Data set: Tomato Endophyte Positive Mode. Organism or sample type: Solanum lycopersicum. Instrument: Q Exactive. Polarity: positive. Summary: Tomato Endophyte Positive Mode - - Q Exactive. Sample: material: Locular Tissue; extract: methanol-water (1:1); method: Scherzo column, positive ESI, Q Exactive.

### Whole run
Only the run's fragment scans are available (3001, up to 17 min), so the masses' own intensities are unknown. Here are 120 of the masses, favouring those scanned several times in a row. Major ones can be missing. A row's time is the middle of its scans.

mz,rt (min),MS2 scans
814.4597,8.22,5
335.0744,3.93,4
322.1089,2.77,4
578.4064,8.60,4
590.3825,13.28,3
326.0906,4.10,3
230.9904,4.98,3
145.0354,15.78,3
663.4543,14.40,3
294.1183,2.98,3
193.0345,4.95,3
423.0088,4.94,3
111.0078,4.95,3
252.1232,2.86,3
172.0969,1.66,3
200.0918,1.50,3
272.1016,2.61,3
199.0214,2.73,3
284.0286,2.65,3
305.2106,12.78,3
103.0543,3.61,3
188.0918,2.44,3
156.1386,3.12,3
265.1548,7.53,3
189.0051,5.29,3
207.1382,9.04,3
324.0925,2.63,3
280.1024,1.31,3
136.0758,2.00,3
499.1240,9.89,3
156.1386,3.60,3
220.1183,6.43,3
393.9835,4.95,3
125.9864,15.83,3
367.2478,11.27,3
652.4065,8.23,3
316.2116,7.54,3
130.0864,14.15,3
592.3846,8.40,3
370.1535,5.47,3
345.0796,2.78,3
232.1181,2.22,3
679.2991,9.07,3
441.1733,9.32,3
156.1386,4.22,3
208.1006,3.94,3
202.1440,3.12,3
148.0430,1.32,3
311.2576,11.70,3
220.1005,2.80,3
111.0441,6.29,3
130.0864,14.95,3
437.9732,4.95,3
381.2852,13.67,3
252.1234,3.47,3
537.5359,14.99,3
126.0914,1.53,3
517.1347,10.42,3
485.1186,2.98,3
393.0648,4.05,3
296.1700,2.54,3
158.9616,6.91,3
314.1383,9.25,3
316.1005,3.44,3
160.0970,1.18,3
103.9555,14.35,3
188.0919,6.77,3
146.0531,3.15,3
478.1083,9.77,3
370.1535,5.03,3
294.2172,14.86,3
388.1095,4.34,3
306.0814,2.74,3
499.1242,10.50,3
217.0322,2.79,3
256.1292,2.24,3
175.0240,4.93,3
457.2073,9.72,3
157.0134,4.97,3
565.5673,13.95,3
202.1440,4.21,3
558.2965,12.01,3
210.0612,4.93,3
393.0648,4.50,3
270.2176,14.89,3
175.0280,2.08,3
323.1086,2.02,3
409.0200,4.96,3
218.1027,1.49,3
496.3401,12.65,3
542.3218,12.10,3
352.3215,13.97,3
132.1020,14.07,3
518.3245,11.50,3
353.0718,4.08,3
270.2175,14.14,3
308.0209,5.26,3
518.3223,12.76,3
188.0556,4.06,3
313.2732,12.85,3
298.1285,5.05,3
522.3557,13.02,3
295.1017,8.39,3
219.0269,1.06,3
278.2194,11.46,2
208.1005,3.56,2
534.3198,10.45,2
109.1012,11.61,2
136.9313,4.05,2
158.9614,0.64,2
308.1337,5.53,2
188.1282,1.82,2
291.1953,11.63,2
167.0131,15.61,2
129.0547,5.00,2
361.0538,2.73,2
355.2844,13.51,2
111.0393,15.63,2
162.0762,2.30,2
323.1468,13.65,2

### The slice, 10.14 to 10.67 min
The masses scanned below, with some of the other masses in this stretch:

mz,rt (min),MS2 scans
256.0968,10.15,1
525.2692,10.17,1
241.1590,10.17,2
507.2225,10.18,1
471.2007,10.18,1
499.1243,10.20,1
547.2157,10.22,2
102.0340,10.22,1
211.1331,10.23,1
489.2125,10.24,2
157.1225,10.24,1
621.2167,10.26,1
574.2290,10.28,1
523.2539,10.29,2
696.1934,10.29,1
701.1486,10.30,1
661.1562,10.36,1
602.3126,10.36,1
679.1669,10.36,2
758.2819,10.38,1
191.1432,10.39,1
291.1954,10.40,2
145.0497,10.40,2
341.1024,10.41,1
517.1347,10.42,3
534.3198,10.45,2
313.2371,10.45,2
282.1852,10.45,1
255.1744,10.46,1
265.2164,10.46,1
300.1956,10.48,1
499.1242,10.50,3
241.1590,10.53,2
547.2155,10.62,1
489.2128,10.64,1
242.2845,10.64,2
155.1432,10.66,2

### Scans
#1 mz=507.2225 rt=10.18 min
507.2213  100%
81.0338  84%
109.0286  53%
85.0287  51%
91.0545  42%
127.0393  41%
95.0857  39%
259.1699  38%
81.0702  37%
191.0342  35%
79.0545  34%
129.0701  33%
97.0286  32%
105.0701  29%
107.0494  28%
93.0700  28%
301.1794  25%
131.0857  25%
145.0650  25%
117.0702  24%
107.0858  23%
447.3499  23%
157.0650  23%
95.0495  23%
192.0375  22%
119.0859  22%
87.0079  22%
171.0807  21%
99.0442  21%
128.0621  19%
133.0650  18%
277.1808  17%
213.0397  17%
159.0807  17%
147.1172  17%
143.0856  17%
Ion formula probably C26H35O10+.
Annotated peaks:
507.2213 C26H35O10+ (precursor)
301.1794 C19H25O3+
277.1808 C17H25O3+
259.1699 C17H23O2+
213.0397 C9H9O6+
191.0342 C10H7O4+
171.0807 C12H11O+
159.0807 C11H11O+
157.0650 C11H9O+
147.1172 C11H15+
145.0650 C10H9O+
143.0856 C11H11+
133.0650 C9H9O+
131.0857 C10H11+
129.0701 C10H9+
128.0621 C10H8+•
127.0393 C6H7O3+
119.0859 C9H11+
117.0702 C9H9+
109.0286 C6H5O2+
107.0858 C8H11+
107.0494 C7H7O+
105.0701 C8H9+
99.0442 C5H7O2+
97.0286 C5H5O2+
95.0857 C7H11+
95.0495 C6H7O+
93.0700 C7H9+
91.0545 C7H7+
87.0079 C3H3O3+
85.0287 C4H5O2+
81.0702 C6H9+
81.0338 C5H5O+
79.0545 C6H7+

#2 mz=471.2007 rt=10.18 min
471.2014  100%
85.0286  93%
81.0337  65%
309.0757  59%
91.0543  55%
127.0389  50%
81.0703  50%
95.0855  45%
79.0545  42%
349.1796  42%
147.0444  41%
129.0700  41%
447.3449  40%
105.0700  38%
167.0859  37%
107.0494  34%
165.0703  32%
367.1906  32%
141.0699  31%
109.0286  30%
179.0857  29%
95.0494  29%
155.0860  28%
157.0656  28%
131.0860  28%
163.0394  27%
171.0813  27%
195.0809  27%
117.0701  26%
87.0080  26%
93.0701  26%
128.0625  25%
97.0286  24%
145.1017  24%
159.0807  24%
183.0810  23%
Ion formula probably C26H31O8+.
Annotated peaks:
471.2014 C26H31O8+ (precursor)
367.1906 C23H27O4+
349.1796 C23H25O3+
309.0757 C18H13O5+
195.0809 C14H11O+
183.0810 C13H11O+
179.0857 C14H11+
171.0813 C12H11O+
167.0859 C13H11+
165.0703 C13H9+
163.0394 C9H7O3+
159.0807 C11H11O+
157.0656 C11H9O+
155.0860 C12H11+
147.0444 C9H7O2+
145.1017 C11H13+
141.0699 C11H9+
131.0860 C10H11+
129.0700 C10H9+
128.0625 C10H8+•
127.0389 C6H7O3+
117.0701 C9H9+
109.0286 C6H5O2+
107.0494 C7H7O+
105.0700 C8H9+
97.0286 C5H5O2+
95.0855 C7H11+
95.0494 C6H7O+
93.0701 C7H9+
91.0543 C7H7+
87.0080 C3H3O3+
85.0286 C4H5O2+
81.0703 C6H9+
81.0337 C5H5O+
79.0545 C6H7+

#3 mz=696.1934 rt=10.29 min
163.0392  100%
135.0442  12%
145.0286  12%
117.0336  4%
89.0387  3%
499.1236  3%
3,4,5-tricaffeoylquinic acid, C34H30O15, [M+NH4]+, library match (level 2). SMILES O=C(C=Cc1ccc(O)c(O)c1)OC1CC(O)(C(=O)O)CC(OC(=O)C=Cc2ccc(O)c(O)c2)C1OC(=O)C=Cc1ccc(O)c(O)c1. Compound class: Organic oxygen compounds > Organooxygen compounds.
Annotated peaks:
499.1236 C25H23O11+
163.0392 C9H7O3+ caffeoyl acylium
145.0286 C9H5O2+
135.0442 C8H7O2+ (*C=Cc1ccc(O)c(O)c1)
117.0336 C8H5O+
89.0387 C7H5+

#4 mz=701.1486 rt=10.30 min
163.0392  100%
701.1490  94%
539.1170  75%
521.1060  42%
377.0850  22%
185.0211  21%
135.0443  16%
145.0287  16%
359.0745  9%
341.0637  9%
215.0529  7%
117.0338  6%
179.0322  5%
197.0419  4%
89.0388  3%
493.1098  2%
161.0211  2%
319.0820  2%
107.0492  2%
Appears at about the same time as scan 3, and the two masses fit one molecule, C34H30O15, as [M+NH4]+ there and [M+Na]+ here. [M+Na]+ of C34H30O15; best candidate, uncertain: 3,4,5-tricaffeoylquinic acid, O=C(C=Cc1ccc(O)c(O)c1)OC1CC(O)(C(=O)O)CC(OC(=O)C=Cc2ccc(O)c(O)c2)C1OC(=O)C=Cc1ccc(O)c(O)c1. Likely class: Organooxygen compounds.
Annotated peaks:
701.1490 C34H30NaO15+ (precursor)
521.1060 C25H22NaO11+
377.0850 C16H18NaO9+
359.0745 C16H16NaO8+
341.0637 C16H14NaO7+
215.0529 C7H12NaO6+
197.0419 C7H10NaO5+
185.0211 C9H6NaO3+
179.0322 C7H8NaO4+
163.0392 C9H7O3+
145.0287 C9H5O2+
135.0443 C8H7O2+
117.0338 C8H5O+
Ranked candidates for C34H30O15 [M+Na]+:
3,4,5-tricaffeoylquinic acid, O=C(C=Cc1ccc(O)c(O)c1)OC1CC(O)(C(=O)O)CC(OC(=O)C=Cc2ccc(O)c(O)c2)C1OC(=O)C=Cc1ccc(O)c(O)c1 51%
1,3,5-Tricaffeoylquinic acid, O=C(C=Cc1ccc(O)c(O)c1)OC1CC(OC(=O)C=Cc2ccc(O)c(O)c2)(C(=O)O)CC(OC(=O)C=Cc2ccc(O)c(O)c2)C1O 11%
O=C(C=Cc1ccc(O)c(O)c1)OC1CC(OC(=O)C=Cc2ccc(O)c(O)c2)(C(=O)O)CC(O)C1OC(=O)C=Cc1ccc(O)c(O)c1 5%
O=C(C=Cc1ccc(O)c(O)c1)OC1CCC(O)(C(=O)O)C(OC(=O)C=Cc2ccc(O)c(O)c2)C1OC(=O)C=Cc1ccc(O)c(O)c1 5%
none of these 28%

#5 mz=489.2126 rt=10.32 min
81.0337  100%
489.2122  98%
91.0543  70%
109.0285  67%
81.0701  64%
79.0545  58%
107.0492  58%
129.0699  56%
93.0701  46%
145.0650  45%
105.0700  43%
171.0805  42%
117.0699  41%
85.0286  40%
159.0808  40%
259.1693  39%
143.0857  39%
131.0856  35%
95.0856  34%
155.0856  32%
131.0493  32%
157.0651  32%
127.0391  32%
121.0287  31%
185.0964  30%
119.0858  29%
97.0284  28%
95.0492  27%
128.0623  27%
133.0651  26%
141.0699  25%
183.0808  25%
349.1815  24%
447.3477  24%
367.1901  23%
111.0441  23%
Tentative formulas, best first: C26H33O9+ 0.86. Assuming C26H33O9+: assigned product ions: 367.1901 C23H27O4+, 349.1815 C23H25O3+, 259.1693 C17H23O2+, 185.0964 C13H13O+, 183.0808 C13H11O+, 171.0805 C12H11O+, 159.0808 C11H11O+, 157.0651 C11H9O+, 155.0856 C12H11+, 145.0650 C10H9O+, 143.0857 C11H11+, 141.0699 C11H9+, 133.0651 C9H9O+, 131.0856 C10H11+, 131.0493 C9H7O+, 129.0699 C10H9+, 127.0391 C6H7O3+, 121.0287 C7H5O2+, 119.0858 C9H11+, 117.0699 C9H9+, 111.0441 C6H7O2+, 109.0285 C6H5O2+, 107.0492 C7H7O+, 105.0700 C8H9+, 97.0284 C5H5O2+, 95.0856 C7H11+, 95.0492 C6H7O+, 93.0701 C7H9+, 91.0543 C7H7+, 85.0286 C4H5O2+, 81.0701 C6H9+, 81.0337 C5H5O+, 79.0545 C6H7+. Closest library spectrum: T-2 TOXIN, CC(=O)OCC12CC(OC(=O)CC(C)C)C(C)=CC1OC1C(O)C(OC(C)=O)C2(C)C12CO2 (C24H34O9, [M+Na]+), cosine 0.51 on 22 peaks; too weak to name it.

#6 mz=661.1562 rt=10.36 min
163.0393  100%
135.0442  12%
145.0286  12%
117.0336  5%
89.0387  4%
The ion is C34H29O14+.
Annotated peaks:
163.0393 C9H7O3+
145.0286 C9H5O2+
135.0442 C8H7O2+
117.0336 C8H5O+
Ranked candidates:
O=C(C=Cc1ccc(O)c(O)c1)OC1C=C(C(=O)O)CC(OC(=O)C=Cc2ccc(O)c(O)c2)C1OC(=O)C=Cc1ccc(O)c(O)c1 as [M+H]+ 14%
3,4,5-tricaffeoylquinic acid, O=C(C=Cc1ccc(O)c(O)c1)OC1CC(O)(C(=O)O)CC(OC(=O)C=Cc2ccc(O)c(O)c2)C1OC(=O)C=Cc1ccc(O)c(O)c1 as [M+H-H2O]+ 10%
1,3,5-Tricaffeoylquinic acid, O=C(C=Cc1ccc(O)c(O)c1)OC1CC(OC(=O)C=Cc2ccc(O)c(O)c2)(C(=O)O)CC(OC(=O)C=Cc2ccc(O)c(O)c2)C1O as [M+H-H2O]+ 10%
O=C(C=Cc1ccc(O)c(O)c1)OC1CCC(O)(C(=O)O)C(OC(=O)C=Cc2ccc(O)c(O)c2)C1OC(=O)C=Cc1ccc(O)c(O)c1 as [M+H-H2O]+ 6%
O=C(C=Cc1ccc(O)c(O)c1)OC1CC(OC(=O)C=Cc2ccc(O)c(O)c2)(C(=O)O)CC(O)C1OC(=O)C=Cc1ccc(O)c(O)c1 as [M+H-H2O]+ 5%
none of these 55%

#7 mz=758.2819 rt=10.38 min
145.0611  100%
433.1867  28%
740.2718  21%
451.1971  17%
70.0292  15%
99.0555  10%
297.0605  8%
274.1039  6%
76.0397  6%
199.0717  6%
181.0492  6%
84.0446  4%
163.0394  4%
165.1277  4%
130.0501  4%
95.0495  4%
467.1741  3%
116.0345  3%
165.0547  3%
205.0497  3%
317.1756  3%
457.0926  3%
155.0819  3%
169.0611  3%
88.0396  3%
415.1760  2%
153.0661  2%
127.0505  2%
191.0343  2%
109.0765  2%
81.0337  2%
Neutral losses: H2O to 740.2718. By mass alone: 145.0611 C5H9N2O3+, 99.0555 C4H7N2O+, 76.0397 C2H6NO2+, 70.0292 C3H4NO+. Tentative formulas, best first: C34H44N7O11S+ 0.09. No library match.

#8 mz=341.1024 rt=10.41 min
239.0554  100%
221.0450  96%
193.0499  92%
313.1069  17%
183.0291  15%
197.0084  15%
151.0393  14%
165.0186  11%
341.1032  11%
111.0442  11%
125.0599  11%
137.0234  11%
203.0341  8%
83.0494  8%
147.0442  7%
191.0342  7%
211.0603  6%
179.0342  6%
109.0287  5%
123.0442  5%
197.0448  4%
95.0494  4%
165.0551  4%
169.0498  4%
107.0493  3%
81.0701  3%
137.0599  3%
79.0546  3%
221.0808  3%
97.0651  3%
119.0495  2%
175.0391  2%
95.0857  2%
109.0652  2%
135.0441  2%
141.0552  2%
Ion C19H17O6+, likely [M+H]+ of C19H16O6; structure open.
Annotated peaks:
341.1032 C19H17O6+ (precursor)
313.1069 C18H17O5+ (CO lost)
239.0554 C11H11O6+
221.0450 C11H9O5+
211.0603 C10H11O5+
203.0341 C11H7O4+
197.0448 C9H9O5+
197.0084 C8H5O6+
193.0499 C10H9O4+
191.0342 C10H7O4+
183.0291 C8H7O5+
179.0342 C9H7O4+
165.0186 C8H5O4+
151.0393 C8H7O3+
147.0442 C9H7O2+
137.0234 C7H5O3+
125.0599 C7H9O2+
123.0442 C7H7O2+
111.0442 C6H7O2+
109.0287 C6H5O2+
95.0494 C6H7O+
83.0494 C5H7O+

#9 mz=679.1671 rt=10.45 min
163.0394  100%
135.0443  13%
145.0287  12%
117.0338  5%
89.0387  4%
Comes out with scan 3, and together they fit one molecule, C34H30O15, as [M+NH4]+ there and [M+H]+ here. So this ion is probably C34H31O15+.
Annotated peaks:
163.0394 C9H7O3+
145.0287 C9H5O2+
135.0443 C8H7O2+
117.0338 C8H5O+
Ranked candidates for C34H30O15 [M+H]+:
1,3,5-Tricaffeoylquinic acid, O=C(C=Cc1ccc(O)c(O)c1)OC1CC(OC(=O)C=Cc2ccc(O)c(O)c2)(C(=O)O)CC(OC(=O)C=Cc2ccc(O)c(O)c2)C1O 25%
3,4,5-tricaffeoylquinic acid, O=C(C=Cc1ccc(O)c(O)c1)OC1CC(O)(C(=O)O)CC(OC(=O)C=Cc2ccc(O)c(O)c2)C1OC(=O)C=Cc1ccc(O)c(O)c1 24%
O=C(C=Cc1ccc(O)c(O)c1)OC1CC(OC(=O)C=Cc2ccc(O)c(O)c2)(C(=O)O)CC(O)C1OC(=O)C=Cc1ccc(O)c(O)c1 7%
O=C(C=Cc1ccc(O)c(O)c1)OC1CCC(O)(C(=O)O)C(OC(=O)C=Cc2ccc(O)c(O)c2)C1OC(=O)C=Cc1ccc(O)c(O)c1 4%
none of these 40%

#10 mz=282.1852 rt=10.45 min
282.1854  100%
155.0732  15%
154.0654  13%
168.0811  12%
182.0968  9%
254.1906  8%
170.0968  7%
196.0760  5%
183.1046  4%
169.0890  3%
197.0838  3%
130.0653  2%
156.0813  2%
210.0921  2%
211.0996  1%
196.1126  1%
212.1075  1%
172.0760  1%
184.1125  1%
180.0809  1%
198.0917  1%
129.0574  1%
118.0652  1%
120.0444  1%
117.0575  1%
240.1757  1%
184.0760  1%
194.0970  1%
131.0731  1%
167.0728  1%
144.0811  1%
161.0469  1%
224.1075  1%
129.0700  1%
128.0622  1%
The ion is C19H24NO+.
Annotated peaks:
282.1854 C19H24NO+ (precursor)
254.1906 C18H24N+ (CO lost)
240.1757 C17H22N+ (C2H2O lost)
212.1075 C14H14NO+ (C5H10 lost)
210.0921 C14H12NO+ (C5H12 lost)
198.0917 C13H12NO+ (C6H12 lost)
197.0838 C13H11NO+•
196.1126 C14H14N+ (C5H10O lost)
196.0760 C13H10NO+ (C6H14 lost)
194.0970 C14H12N+ (C5H12O lost)
184.1125 C13H14N+ (C6H10O lost)
184.0760 C12H10NO+ (C7H14 lost)
183.1046 C13H13N+•
182.0968 C13H12N+
180.0809 C13H10N+
172.0760 C11H10NO+
170.0968 C12H12N+
169.0890 C12H11N+•
168.0811 C12H10N+
156.0813 C11H10N+
155.0732 C11H9N+•
154.0654 C11H8N+
130.0653 C9H8N+
120.0444 C7H6NO+
118.0652 C8H8N+

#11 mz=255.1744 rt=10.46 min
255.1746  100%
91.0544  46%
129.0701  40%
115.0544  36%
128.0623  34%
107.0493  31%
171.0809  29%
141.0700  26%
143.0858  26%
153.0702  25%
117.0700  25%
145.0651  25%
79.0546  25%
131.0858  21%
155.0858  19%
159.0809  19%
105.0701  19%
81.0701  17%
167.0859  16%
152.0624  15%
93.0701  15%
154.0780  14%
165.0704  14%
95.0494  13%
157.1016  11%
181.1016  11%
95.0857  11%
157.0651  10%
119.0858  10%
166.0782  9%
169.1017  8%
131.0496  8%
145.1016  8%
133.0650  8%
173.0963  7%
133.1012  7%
The ion is C18H23O+.
Annotated peaks:
255.1746 C18H23O+ (precursor)
181.1016 C14H13+ (C4H10O lost)
173.0963 C12H13O+ (C6H10 lost)
171.0809 C12H11O+ (C6H12 lost)
169.1017 C13H13+ (C5H10O lost)
167.0859 C13H11+ (C5H12O lost)
166.0782 C13H10+•
159.0809 C11H11O+ (C7H12 lost)
157.1016 C12H13+ (C6H10O lost)
157.0651 C11H9O+ (C7H14 lost)
155.0858 C12H11+
154.0780 C12H10+•
153.0702 C12H9+
152.0624 C12H8+•
145.1016 C11H13+
145.0651 C10H9O+
143.0858 C11H11+
141.0700 C11H9+
133.1012 C10H13+
133.0650 C9H9O+
131.0858 C10H11+
131.0496 C9H7O+
129.0701 C10H9+
128.0623 C10H8+•
119.0858 C9H11+
117.0700 C9H9+
115.0544 C9H7+
107.0493 C7H7O+
105.0701 C8H9+
95.0857 C7H11+
95.0494 C6H7O+
93.0701 C7H9+
91.0544 C7H7+
81.0701 C6H9+
79.0546 C6H7+

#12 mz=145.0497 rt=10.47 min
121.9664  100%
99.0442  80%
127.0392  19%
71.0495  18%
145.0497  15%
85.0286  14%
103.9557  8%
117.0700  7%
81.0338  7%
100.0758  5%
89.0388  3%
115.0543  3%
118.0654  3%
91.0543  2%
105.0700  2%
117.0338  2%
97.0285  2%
The ion is C6H9O4+.
Annotated peaks:
145.0497 C6H9O4+ (precursor)
127.0392 C6H7O3+ (H2O lost)
99.0442 C5H7O2+ (CH2O2 lost)
85.0286 C4H5O2+ (C2H4O2 lost)
81.0338 C5H5O+ (CH2O2 + H2O lost)
71.0495 C4H7O+ (C2H2O3 lost)

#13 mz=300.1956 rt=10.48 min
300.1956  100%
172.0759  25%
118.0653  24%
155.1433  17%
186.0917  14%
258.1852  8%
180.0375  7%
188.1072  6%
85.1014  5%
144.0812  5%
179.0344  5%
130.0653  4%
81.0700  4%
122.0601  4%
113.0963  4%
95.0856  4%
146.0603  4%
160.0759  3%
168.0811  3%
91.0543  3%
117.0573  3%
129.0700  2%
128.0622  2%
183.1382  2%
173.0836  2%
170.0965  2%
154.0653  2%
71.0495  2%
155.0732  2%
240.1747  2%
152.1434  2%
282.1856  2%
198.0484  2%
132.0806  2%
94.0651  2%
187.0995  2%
Ion C19H26NO2+, likely [M+H]+ of C19H25NO2; structure open.
Annotated peaks:
300.1956 C19H26NO2+ (precursor)
282.1856 C19H24NO+ (H2O lost)
258.1852 C17H24NO+ (C2H2O lost)
240.1747 C17H22N+ (C2H4O2 lost)
188.1072 C12H14NO+
186.0917 C12H12NO+
183.1382 C11H19O2+
172.0759 C11H10NO+
170.0965 C12H12N+
168.0811 C12H10N+
160.0759 C10H10NO+
155.1433 C10H19O+
154.0653 C11H8N+
152.1434 C10H18N+
146.0603 C9H8NO+
144.0812 C10H10N+
132.0806 C9H10N+
130.0653 C9H8N+
129.0700 C10H9+
122.0601 C7H8NO+
118.0653 C8H8N+
117.0573 C8H7N+•
113.0963 C7H13O+
95.0856 C7H11+
94.0651 C6H8N+
91.0543 C7H7+
85.1014 C6H13+
81.0700 C6H9+
71.0495 C4H7O+

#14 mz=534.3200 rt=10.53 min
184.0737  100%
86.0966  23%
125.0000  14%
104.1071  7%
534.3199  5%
Likely the lipid PC 18:2 (C26H48NO8P, [M+H]+).
Annotated peaks:
534.3199 C26H49NO8P+ (precursor)
184.0737 C5H15NO4P+
125.0000 C2H6O4P+
104.1071 C5H14NO+
86.0966 C5H12N+

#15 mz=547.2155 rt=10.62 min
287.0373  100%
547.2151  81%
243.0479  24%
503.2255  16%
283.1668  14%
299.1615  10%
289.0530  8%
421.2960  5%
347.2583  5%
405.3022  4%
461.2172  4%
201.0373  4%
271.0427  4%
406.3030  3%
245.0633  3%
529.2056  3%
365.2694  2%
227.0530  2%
Ion C26H36NaO11+, likely [M+Na]+ of C26H36O11; structure open.
Annotated peaks:
547.2151 C26H36NaO11+ (precursor)
503.2255 C25H36NaO9+ (CO2 lost)
347.2583 C22H35O3+
299.1615 C17H24NaO3+
289.0530 C9H14NaO9+
287.0373 C9H12NaO9+
283.1668 C17H24NaO2+
243.0479 C8H12NaO7+

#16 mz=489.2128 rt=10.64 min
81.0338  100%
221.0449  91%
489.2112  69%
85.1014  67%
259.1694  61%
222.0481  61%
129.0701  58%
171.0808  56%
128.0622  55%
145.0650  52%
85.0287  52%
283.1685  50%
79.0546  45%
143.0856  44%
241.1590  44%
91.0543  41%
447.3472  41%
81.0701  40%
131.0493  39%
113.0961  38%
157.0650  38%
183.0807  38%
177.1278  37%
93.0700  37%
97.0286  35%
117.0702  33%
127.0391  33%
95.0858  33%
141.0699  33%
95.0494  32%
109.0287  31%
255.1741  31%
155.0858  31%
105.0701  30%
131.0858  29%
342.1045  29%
Ion formula probably C26H33O9+.
Annotated peaks:
489.2112 C26H33O9+ (precursor)
283.1685 C19H23O2+
259.1694 C17H23O2+
255.1741 C18H23O+
241.1590 C17H21O+
221.0449 C11H9O5+
183.0807 C13H11O+
177.1278 C12H17O+
171.0808 C12H11O+
157.0650 C11H9O+
155.0858 C12H11+
145.0650 C10H9O+
143.0856 C11H11+
141.0699 C11H9+
131.0858 C10H11+
131.0493 C9H7O+
129.0701 C10H9+
128.0622 C10H8+•
127.0391 C6H7O3+
117.0702 C9H9+
113.0961 C7H13O+
109.0287 C6H5O2+
105.0701 C8H9+
97.0286 C5H5O2+
95.0858 C7H11+
95.0494 C6H7O+
93.0700 C7H9+
91.0543 C7H7+
85.1014 C6H13+
85.0287 C4H5O2+
81.0701 C6H9+
81.0338 C5H5O+
79.0546 C6H7+

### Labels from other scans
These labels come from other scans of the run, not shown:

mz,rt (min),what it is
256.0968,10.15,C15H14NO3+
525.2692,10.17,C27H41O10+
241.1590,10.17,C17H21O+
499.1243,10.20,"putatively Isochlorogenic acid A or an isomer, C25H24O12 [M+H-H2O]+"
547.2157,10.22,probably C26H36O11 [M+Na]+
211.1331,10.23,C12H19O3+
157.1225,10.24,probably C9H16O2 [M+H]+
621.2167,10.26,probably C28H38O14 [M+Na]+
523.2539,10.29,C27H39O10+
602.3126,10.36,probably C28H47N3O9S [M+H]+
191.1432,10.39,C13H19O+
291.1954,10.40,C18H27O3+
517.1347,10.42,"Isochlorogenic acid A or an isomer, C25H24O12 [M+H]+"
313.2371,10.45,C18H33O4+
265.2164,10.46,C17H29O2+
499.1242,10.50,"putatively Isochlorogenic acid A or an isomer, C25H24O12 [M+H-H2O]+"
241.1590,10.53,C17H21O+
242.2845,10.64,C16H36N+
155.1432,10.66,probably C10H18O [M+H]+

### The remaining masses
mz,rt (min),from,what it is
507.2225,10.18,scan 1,tentatively C26H35O10+
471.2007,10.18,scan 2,tentatively C26H31O8+
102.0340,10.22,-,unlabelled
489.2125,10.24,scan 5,unlabelled
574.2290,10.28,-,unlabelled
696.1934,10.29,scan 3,"putatively 3,4,5-tricaffeoylquinic acid, C34H30O15 [M+NH4]+"
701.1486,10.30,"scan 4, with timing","probably [M+Na]+ of the molecule that gives 696.1934 (putatively 3,4,5-tricaffeoylquinic acid)"
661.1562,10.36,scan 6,C34H29O14+
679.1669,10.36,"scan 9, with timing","probably [M+H]+ of the molecule that gives 696.1934 (putatively 3,4,5-tricaffeoylquinic acid)"
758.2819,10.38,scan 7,unlabelled
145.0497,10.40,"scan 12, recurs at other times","C6H9O4+ (perhaps background, or a peak's tail)"
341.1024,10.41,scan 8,probably C19H16O6 [M+H]+
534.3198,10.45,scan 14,"likely PC 18:2, C26H48NO8P [M+H]+"
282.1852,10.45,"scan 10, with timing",probably [M+H-H2O]+ of the molecule that gives 300.1956 (C19H25NO2)
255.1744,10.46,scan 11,C18H23O+
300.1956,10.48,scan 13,probably C19H25NO2 [M+H]+
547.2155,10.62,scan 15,probably C26H36O11 [M+Na]+
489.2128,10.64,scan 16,tentatively C26H33O9+

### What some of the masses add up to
- At 10.29 min, 3 masses probably come from one molecule, putatively 3,4,5-tricaffeoylquinic acid (C34H30O15): 696.1934 [M+NH4]+, 679.1669 [M+H]+ and 701.1486 [M+Na]+.
- At 10.48 min, 2 masses probably come from one molecule, C19H25NO2: 300.1956 [M+H]+ and 282.1852 [M+H-H2O]+.